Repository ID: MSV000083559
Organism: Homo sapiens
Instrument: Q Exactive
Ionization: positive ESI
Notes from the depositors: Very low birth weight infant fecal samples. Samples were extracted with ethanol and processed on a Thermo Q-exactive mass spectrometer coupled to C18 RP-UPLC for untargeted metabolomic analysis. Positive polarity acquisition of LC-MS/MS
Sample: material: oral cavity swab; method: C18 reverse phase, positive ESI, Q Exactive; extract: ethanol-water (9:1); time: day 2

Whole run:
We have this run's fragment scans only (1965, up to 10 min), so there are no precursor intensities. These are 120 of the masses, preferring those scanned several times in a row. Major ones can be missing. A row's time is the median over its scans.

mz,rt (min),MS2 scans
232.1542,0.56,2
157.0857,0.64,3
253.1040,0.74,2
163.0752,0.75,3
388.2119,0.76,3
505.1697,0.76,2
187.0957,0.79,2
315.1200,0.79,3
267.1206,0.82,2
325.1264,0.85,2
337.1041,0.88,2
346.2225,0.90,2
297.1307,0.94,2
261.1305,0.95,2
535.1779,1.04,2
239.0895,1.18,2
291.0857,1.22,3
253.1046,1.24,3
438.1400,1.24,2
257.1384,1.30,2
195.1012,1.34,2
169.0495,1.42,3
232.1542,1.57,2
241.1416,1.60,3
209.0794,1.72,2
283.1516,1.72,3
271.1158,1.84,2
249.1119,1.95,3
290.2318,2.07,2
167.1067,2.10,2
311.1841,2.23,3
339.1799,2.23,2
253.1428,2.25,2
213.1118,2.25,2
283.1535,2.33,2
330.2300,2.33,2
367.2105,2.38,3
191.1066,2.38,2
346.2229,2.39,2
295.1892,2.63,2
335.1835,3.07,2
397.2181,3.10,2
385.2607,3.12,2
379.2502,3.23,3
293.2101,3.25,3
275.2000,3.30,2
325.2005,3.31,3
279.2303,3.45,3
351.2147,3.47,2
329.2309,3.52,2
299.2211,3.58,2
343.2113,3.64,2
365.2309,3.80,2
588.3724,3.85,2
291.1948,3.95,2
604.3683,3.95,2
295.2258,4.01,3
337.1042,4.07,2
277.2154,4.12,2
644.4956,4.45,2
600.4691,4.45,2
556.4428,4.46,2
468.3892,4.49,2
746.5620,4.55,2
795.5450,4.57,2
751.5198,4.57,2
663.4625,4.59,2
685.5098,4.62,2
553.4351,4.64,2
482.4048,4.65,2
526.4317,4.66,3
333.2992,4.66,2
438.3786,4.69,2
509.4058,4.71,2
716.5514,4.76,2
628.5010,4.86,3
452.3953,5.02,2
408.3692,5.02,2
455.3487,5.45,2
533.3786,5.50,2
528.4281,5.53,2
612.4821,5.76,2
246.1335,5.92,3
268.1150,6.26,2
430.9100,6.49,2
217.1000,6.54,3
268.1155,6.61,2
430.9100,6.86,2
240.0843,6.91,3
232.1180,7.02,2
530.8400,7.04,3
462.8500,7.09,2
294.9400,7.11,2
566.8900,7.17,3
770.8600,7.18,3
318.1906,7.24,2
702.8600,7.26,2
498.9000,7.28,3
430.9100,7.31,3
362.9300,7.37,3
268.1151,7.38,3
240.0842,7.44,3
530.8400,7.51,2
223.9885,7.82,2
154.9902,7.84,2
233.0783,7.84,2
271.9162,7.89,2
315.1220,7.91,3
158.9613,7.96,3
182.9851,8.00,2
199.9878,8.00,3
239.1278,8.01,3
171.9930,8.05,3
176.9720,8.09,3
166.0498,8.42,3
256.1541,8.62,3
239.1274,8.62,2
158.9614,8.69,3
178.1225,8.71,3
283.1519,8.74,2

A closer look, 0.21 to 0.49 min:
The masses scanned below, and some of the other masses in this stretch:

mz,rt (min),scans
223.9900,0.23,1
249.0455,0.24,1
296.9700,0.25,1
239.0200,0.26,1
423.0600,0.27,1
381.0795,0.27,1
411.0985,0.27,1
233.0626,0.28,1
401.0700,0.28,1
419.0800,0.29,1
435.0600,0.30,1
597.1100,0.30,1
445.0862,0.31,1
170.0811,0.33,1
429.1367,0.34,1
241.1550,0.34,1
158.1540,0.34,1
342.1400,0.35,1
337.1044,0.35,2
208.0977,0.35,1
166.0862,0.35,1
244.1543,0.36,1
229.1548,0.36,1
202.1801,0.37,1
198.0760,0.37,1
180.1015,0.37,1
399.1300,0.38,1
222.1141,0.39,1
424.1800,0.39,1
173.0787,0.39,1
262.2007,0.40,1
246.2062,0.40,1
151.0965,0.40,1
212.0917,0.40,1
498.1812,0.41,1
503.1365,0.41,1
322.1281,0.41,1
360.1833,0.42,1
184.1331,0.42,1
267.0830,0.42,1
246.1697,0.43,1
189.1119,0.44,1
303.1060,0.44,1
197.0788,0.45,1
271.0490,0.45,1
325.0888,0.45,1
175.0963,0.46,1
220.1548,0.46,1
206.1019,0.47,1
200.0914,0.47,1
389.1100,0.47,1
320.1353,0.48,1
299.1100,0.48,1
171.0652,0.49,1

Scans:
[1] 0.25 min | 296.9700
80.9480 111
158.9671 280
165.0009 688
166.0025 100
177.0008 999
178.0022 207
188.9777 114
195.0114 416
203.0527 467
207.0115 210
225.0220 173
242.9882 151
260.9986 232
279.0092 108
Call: Reads as calcium adduct ion (CaC5H9N2O8S+).

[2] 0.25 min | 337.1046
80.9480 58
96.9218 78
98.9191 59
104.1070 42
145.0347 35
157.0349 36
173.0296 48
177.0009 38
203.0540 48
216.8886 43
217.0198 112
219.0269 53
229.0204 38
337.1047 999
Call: Best ion formula, uncertain: C18H18NaO5+. Another ion of the same compound would help confirm this.

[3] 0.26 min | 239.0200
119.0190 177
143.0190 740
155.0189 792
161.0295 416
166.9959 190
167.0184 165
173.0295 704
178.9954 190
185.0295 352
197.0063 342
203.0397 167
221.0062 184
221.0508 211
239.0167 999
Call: Reads as calcium adduct ion (CaC13H11S+).

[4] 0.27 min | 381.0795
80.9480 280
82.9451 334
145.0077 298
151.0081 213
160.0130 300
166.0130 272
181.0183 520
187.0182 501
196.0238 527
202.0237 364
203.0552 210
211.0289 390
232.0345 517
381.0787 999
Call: Best ion formula, uncertain: C15H18NaO10+. This scan alone may not settle the call.

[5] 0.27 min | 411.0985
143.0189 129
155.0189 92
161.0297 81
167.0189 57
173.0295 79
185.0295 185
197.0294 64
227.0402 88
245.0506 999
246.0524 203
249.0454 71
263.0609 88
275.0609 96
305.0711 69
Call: Formula candidates: C12H19N4O12+ 0.21.

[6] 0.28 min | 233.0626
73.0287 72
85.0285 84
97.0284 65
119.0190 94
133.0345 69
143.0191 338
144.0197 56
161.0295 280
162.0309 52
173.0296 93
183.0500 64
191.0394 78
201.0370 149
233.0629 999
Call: Ion C7H14NaO7+, likely [M+Na]+ of C7H14O7; structure open.

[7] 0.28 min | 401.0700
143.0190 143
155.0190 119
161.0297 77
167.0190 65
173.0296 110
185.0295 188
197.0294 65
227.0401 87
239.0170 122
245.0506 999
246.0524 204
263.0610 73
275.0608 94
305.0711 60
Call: Precursor loses C6H10O5 to 239.0170. Formula candidates: C10H18N4O11P+ 0.20.

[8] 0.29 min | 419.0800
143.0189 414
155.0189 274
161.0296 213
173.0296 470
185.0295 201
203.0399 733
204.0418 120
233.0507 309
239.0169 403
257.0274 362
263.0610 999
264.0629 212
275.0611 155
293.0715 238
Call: Precursor loses C6H10O5 to 257.0274, C6H12O6 to 239.0169.

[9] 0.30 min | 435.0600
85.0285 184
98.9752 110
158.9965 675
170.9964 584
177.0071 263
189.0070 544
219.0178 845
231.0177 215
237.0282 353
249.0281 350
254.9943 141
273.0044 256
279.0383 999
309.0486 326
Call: Likely metal adduct ion.

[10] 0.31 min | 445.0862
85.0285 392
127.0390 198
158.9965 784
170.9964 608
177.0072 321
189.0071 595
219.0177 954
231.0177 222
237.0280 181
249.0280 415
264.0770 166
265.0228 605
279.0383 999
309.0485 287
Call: Likely metal adduct ion.

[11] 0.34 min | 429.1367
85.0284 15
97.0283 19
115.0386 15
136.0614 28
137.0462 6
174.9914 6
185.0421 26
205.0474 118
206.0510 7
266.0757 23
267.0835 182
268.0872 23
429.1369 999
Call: [M+Na]+ of C17H26O11; a weak lead is COc1cc(C(O)C(O)CO)cc(OC)c1OC1OC(CO)C(O)C(O)C1O or something close to it.
Assigned peaks:
- m/z 85.0284 C4H5O2+
- m/z 97.0283 C5H5O2+
- m/z 115.0386 C5H7O3+
- m/z 185.0421 C6H10NaO5+
- m/z 205.0474 C9H10NaO4+
- m/z 266.0757 C11H15NaO6+•
- m/z 267.0835 C11H16NaO6+ (C6H10O5 lost)
- m/z 429.1369 precursor

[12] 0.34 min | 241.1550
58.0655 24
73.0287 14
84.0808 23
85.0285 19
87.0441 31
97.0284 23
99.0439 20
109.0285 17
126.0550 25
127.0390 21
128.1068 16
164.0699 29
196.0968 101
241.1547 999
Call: Best ion formula, uncertain: C12H21N2O3+.
Assigned peaks:
- m/z 58.0655 C3H8N+ (C9H13NO3 lost)
- m/z 73.0287 C3H5O2+ (C9H16N2O lost)
- m/z 84.0808 C5H10N+ (C7H11NO3 lost)
- m/z 85.0285 C4H5O2+ (C8H16N2O lost)
- m/z 87.0441 C4H7O2+ (C8H14N2O lost)
- m/z 97.0284 C5H5O2+ (C7H16N2O lost)
- m/z 99.0439 C5H7O2+ (C7H14N2O lost)
- m/z 109.0285 C6H5O2+ (C6H16N2O lost)
- m/z 126.0550 C6H8NO2+ (C6H13NO lost)
- m/z 127.0390 C6H7O3+ (C6H14N2 lost)
- m/z 128.1068 C7H14NO+ (C5H7NO2 lost)
- m/z 164.0699 C9H10NO2+
- m/z 196.0968 C10H14NO3+ (C2H7N lost)
- m/z 241.1547 precursor

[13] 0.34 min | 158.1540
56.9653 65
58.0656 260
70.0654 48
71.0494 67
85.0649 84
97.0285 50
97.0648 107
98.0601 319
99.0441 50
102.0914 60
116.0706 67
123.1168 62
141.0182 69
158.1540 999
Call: Best ion formula, uncertain: C9H20NO+.

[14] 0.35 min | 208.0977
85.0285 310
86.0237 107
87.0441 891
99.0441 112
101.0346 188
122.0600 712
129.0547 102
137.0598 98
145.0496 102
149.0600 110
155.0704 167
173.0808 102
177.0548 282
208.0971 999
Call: The ion is C11H14NO3+. This scan alone may not settle the call.
Assigned peaks:
- m/z 85.0285 C4H5O2+ (C7H9NO lost)
- m/z 86.0237 C3H4NO2+ (C8H10O lost)
- m/z 87.0441 C4H7O2+ (C7H7NO lost)
- m/z 99.0441 C5H7O2+ (C6H7NO lost)
- m/z 122.0600 C7H8NO+ (C4H6O2 lost)
- m/z 129.0547 C6H9O3+ (C5H5N lost)
- m/z 137.0598 C8H9O2+ (C3H5NO lost)
- m/z 149.0600 C9H9O2+ (C2H5NO lost)
- m/z 155.0704 C8H11O3+ (C3H3N lost)
- m/z 177.0548 C10H9O3+ (CH5N lost)
- m/z 208.0971 precursor

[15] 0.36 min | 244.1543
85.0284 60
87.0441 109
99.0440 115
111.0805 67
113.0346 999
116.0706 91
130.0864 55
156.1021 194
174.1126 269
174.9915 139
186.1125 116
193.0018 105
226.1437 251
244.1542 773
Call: The ion is C12H22NO4+. This scan alone may not settle the call.

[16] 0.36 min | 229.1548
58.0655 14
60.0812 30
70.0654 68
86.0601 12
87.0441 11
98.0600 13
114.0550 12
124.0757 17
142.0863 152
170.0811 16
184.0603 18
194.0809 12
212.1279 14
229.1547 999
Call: [M]+ of C11H21N2O3, probably Tmap, CC(C(=O)N1CCCC1C(=O)[O-])[N+](C)(C)C.
Assigned peaks:
- m/z 58.0655 C3H8N+ (C8H13NO3 lost)
- m/z 60.0812 C3H10N+ protonated trimethylamine
- m/z 70.0654 C4H8N+ pyrrolinium (proline/pyrrolidine immonium)
- m/z 86.0601 C4H8NO+ (C7H13NO2 lost)
- m/z 87.0441 C4H7O2+ (C7H14N2O lost)
- m/z 98.0600 C5H8NO+ (C6H13NO2 lost)
- m/z 114.0550 C5H8NO2+ (C6H13NO lost)
- m/z 124.0757 C7H10NO+ (C4H11NO2 lost)
- m/z 142.0863 C7H12NO2+ (C4H9NO lost)
- m/z 170.0811 C8H12NO3+ (C3H9N lost)
- m/z 212.1279 C11H18NO3+ (NH3 lost)
- m/z 229.1547 precursor
Chance of each structure for C11H20N2O3 [M]+:
- 78% Tmap, CC(C(=O)N1CCCC1C(=O)[O-])[N+](C)(C)C
- 22% other

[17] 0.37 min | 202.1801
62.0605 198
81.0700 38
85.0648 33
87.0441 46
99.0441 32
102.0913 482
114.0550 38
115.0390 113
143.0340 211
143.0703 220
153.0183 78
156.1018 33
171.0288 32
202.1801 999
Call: [M+H]+ of C11H23NO2; best candidate, uncertain: 4-Hydroxy-1-(2-hydroxyethyl)-2,2,6,6-tetramethylpiperidine, CC1(C)CC(O)CC(C)(C)N1CCO.
Assigned peaks:
- m/z 62.0605 C2H8NO+ (C9H16O lost)
- m/z 81.0700 C6H9+
- m/z 85.0648 C5H9O+ (C6H15NO lost)
- m/z 87.0441 C4H7O2+ (C7H17N lost)
- m/z 99.0441 C5H7O2+
- m/z 102.0913 C5H12NO+ (C6H12O lost)
- m/z 202.1801 precursor
Chance of each structure for C11H23NO2 [M+H]+:
- 52% 4-Hydroxy-1-(2-hydroxyethyl)-2,2,6,6-tetramethylpiperidine, CC1(C)CC(O)CC(C)(C)N1CCO
- 48% other

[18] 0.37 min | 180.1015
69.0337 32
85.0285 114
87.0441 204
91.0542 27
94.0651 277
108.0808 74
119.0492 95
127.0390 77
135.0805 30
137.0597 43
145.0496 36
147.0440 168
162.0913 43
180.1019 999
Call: Precursor loses H2O to 162.0913. Formula candidates: C10H14NO2+ 0.82. Top candidate: [M+H]+ of C10H13NO2. Assuming C10H14NO2+: fragment formulas: 162.0913 C10H12NO+, 137.0597 C8H9O2+, 119.0492 C8H7O+, 108.0808 C7H10N+, 94.0651 C6H8N+, 91.0542 C7H7+, 87.0441 C4H7O2+, 85.0285 C4H5O2+, 69.0337 C4H5O+.

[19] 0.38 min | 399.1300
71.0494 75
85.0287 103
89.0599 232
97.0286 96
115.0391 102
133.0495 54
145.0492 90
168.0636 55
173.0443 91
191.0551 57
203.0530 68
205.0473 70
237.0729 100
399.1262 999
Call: Low-mass fragments fit 115.0391 C5H7O3+, 89.0599 C4H9O2+, 85.0287 C4H5O2+. Formula candidates: C19H19N4O6+ 0.21.

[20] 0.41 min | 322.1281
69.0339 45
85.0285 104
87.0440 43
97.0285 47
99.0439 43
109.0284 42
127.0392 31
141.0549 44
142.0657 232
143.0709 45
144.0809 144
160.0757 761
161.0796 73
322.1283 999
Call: Ion C16H20NO6+, likely [M+H]+ of C16H19NO6; structure open.
Assigned peaks:
- m/z 69.0339 C4H5O+
- m/z 85.0285 C4H5O2+
- m/z 87.0440 C4H7O2+
- m/z 97.0285 C5H5O2+
- m/z 99.0439 C5H7O2+
- m/z 109.0284 C6H5O2+
- m/z 127.0392 C6H7O3+ (C10H13NO3 lost)
- m/z 141.0549 C7H9O3+ (C9H11NO3 lost)
- m/z 142.0657 C10H8N+ (C6H12O6 lost)
- m/z 144.0809 C10H10N+ (C6H10O6 lost)
- m/z 160.0757 C10H10NO+ (C6H10O5 lost)
- m/z 322.1283 precursor

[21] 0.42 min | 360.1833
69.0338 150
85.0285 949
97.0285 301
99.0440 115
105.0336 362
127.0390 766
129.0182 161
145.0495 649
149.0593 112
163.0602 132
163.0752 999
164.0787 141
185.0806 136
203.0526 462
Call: Best ion formula, uncertain: C13H30NO10+. This scan alone may not settle the call.
Assigned peaks:
- m/z 69.0338 C4H5O+
- m/z 85.0285 C4H5O2+
- m/z 97.0285 C5H5O2+
- m/z 99.0440 C5H7O2+
- m/z 105.0336 C7H5O+
- m/z 127.0390 C6H7O3+
- m/z 129.0182 C5H5O4+
- m/z 145.0495 C6H9O4+
- m/z 149.0593 C9H9O2+
- m/z 163.0602 C6H11O5+
- m/z 163.0752 C10H11O2+
- m/z 185.0806 C9H13O4+

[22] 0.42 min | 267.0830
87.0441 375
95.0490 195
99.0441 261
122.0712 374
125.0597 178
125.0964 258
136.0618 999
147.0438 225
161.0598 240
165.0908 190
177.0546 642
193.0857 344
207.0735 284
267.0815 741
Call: Low-mass fragments fit 87.0441 C4H7O2+.

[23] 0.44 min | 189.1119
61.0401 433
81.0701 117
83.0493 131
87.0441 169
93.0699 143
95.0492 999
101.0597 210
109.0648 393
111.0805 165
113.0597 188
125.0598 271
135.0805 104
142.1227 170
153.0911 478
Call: Ion C9H17O4+, likely [M+H]+ of C9H16O4; structure open.
Assigned peaks:
- m/z 81.0701 C6H9+ (C3H8O4 lost)
- m/z 83.0493 C5H7O+ (C4H10O3 lost)
- m/z 87.0441 C4H7O2+ (C5H10O2 lost)
- m/z 93.0699 C7H9+
- m/z 95.0492 C6H7O+
- m/z 101.0597 C5H9O2+ (C4H8O2 lost)
- m/z 109.0648 C7H9O+
- m/z 111.0805 C7H11O+ (C2H6O3 lost)
- m/z 113.0597 C6H9O2+ (C3H8O2 lost)
- m/z 125.0598 C7H9O2+
- m/z 153.0911 C9H13O2+ (2 H2O lost)

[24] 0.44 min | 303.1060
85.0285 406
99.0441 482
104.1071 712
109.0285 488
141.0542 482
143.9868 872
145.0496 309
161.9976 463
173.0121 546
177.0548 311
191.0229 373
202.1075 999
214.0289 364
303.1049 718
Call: Best ion formula, uncertain: C13H19O8+. The call may need more than this one scan.

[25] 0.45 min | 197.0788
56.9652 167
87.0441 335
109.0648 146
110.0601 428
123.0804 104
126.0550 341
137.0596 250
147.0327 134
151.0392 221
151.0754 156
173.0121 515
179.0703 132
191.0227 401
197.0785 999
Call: Best ion formula, uncertain: C8H14NaO4+. This scan alone may not settle the call.

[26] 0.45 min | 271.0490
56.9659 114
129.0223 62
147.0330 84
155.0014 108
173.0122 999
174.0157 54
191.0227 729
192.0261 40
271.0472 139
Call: Likely metal adduct ion.

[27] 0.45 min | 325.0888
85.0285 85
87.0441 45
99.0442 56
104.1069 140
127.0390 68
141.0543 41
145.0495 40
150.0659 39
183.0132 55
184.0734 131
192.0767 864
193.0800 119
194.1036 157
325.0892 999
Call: Best ion formula, uncertain: C13H18NaO8+.
Assigned peaks:
- m/z 85.0285 C4H5O2+
- m/z 87.0441 C4H7O2+
- m/z 99.0442 C5H7O2+
- m/z 127.0390 C6H7O3+ (C7H11NaO5 lost)
- m/z 141.0543 C7H9O3+ (C6H9NaO5 lost)
- m/z 145.0495 C6H9O4+ (C7H9NaO4 lost)
- m/z 183.0132 C4H7O8+ (C9H11Na lost)
- m/z 325.0892 precursor

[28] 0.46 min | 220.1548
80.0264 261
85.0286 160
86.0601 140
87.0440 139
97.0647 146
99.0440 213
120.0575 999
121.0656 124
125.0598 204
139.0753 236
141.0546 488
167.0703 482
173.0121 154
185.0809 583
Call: Low-mass fragments fit 87.0440 C4H7O2+, 86.0601 C4H8NO+.

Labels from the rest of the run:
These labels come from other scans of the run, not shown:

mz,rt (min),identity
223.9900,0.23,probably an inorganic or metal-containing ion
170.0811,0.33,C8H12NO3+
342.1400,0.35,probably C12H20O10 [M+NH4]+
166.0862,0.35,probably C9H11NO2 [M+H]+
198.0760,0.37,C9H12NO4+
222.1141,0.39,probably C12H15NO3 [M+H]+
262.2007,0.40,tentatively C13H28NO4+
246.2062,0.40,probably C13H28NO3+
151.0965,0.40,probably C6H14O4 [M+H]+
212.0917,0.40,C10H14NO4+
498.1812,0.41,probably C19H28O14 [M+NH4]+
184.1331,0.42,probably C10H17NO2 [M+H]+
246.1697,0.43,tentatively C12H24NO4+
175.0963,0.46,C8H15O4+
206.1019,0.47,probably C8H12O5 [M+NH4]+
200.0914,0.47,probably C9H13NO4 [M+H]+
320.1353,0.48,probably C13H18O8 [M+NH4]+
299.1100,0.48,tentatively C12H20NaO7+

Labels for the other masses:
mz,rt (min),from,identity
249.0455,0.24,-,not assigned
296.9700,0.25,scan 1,probably a calcium adduct ion
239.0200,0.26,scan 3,probably a calcium adduct ion
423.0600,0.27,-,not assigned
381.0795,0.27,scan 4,tentatively C15H18NaO10+
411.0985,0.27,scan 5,not assigned
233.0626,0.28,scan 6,probably C7H14O7 [M+Na]+
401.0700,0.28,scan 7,not assigned
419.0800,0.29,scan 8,not assigned
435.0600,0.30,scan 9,probably a metal adduct ion
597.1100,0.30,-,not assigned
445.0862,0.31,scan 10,probably a metal adduct ion
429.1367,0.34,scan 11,"tentatively COc1cc(C(O)C(O)CO)cc(OC)c1OC1OC(CO)C(O)C(O)C1O or an isomer, C17H26O11 [M+Na]+"
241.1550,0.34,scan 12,tentatively C12H21N2O3+
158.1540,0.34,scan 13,tentatively C9H20NO+
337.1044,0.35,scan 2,tentatively C18H18NaO5+
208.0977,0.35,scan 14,probably C11H14NO3+
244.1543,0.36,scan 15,probably C12H22NO4+
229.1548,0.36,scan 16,"likely Tmap, C11H21N2O3 [M]+"
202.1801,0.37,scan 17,"tentatively 4-Hydroxy-1-(2-hydroxyethyl)-2,2,6,6-tetramethylpiperidine, C11H23NO2 [M+H]+, usually a lab contaminant"
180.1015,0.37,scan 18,not assigned
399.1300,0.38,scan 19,not assigned
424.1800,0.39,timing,probably [M+NH4]+ of the molecule that gives 429.1367 (C17H26O11)
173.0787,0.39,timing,probably [M+Na]+ of the molecule that gives 151.0965 (C6H14O4)
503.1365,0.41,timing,probably [M+Na]+ of the molecule that gives 498.1812 (C19H28O14)
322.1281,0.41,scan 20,probably C16H19NO6 [M+H]+
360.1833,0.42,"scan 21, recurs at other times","tentatively C13H30NO10+ (perhaps background, or a peak's tail)"
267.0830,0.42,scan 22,not assigned
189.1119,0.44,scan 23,probably C9H16O4 [M+H]+
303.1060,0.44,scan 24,tentatively C13H19O8+
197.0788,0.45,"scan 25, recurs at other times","tentatively C8H14NaO4+ (perhaps background, or a peak's tail)"
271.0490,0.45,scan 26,probably a metal adduct ion
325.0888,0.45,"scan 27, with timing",probably [M+Na]+ of the molecule that gives 320.1353 (C13H18O8)
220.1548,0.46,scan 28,not assigned
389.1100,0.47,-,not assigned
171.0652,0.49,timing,probably [M+H-H2O]+ of the molecule that gives 206.1019 (C8H12O5)

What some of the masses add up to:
- At 0.34 min, 2 masses probably come from one molecule, tentatively COc1cc(C(O)C(O)CO)cc(OC)c1OC1OC(CO)C(O)C(O)C1O or an isomer (C17H26O11): 429.1367 [M+Na]+ and 424.1800 [M+NH4]+.
- At 0.40 min, 2 masses probably come from one molecule, C6H14O4: 151.0965 [M+H]+ and 173.0787 [M+Na]+.
- At 0.41 min, 2 masses probably come from one molecule, C19H28O14: 498.1812 [M+NH4]+ and 503.1365 [M+Na]+.
- At 0.47 min, 2 masses probably come from one molecule, C8H12O5: 206.1019 [M+NH4]+ and 171.0652 [M+H-H2O]+.
- At 0.48 min, 2 masses probably come from one molecule, C13H18O8: 320.1353 [M+NH4]+ and 325.0888 [M+Na]+.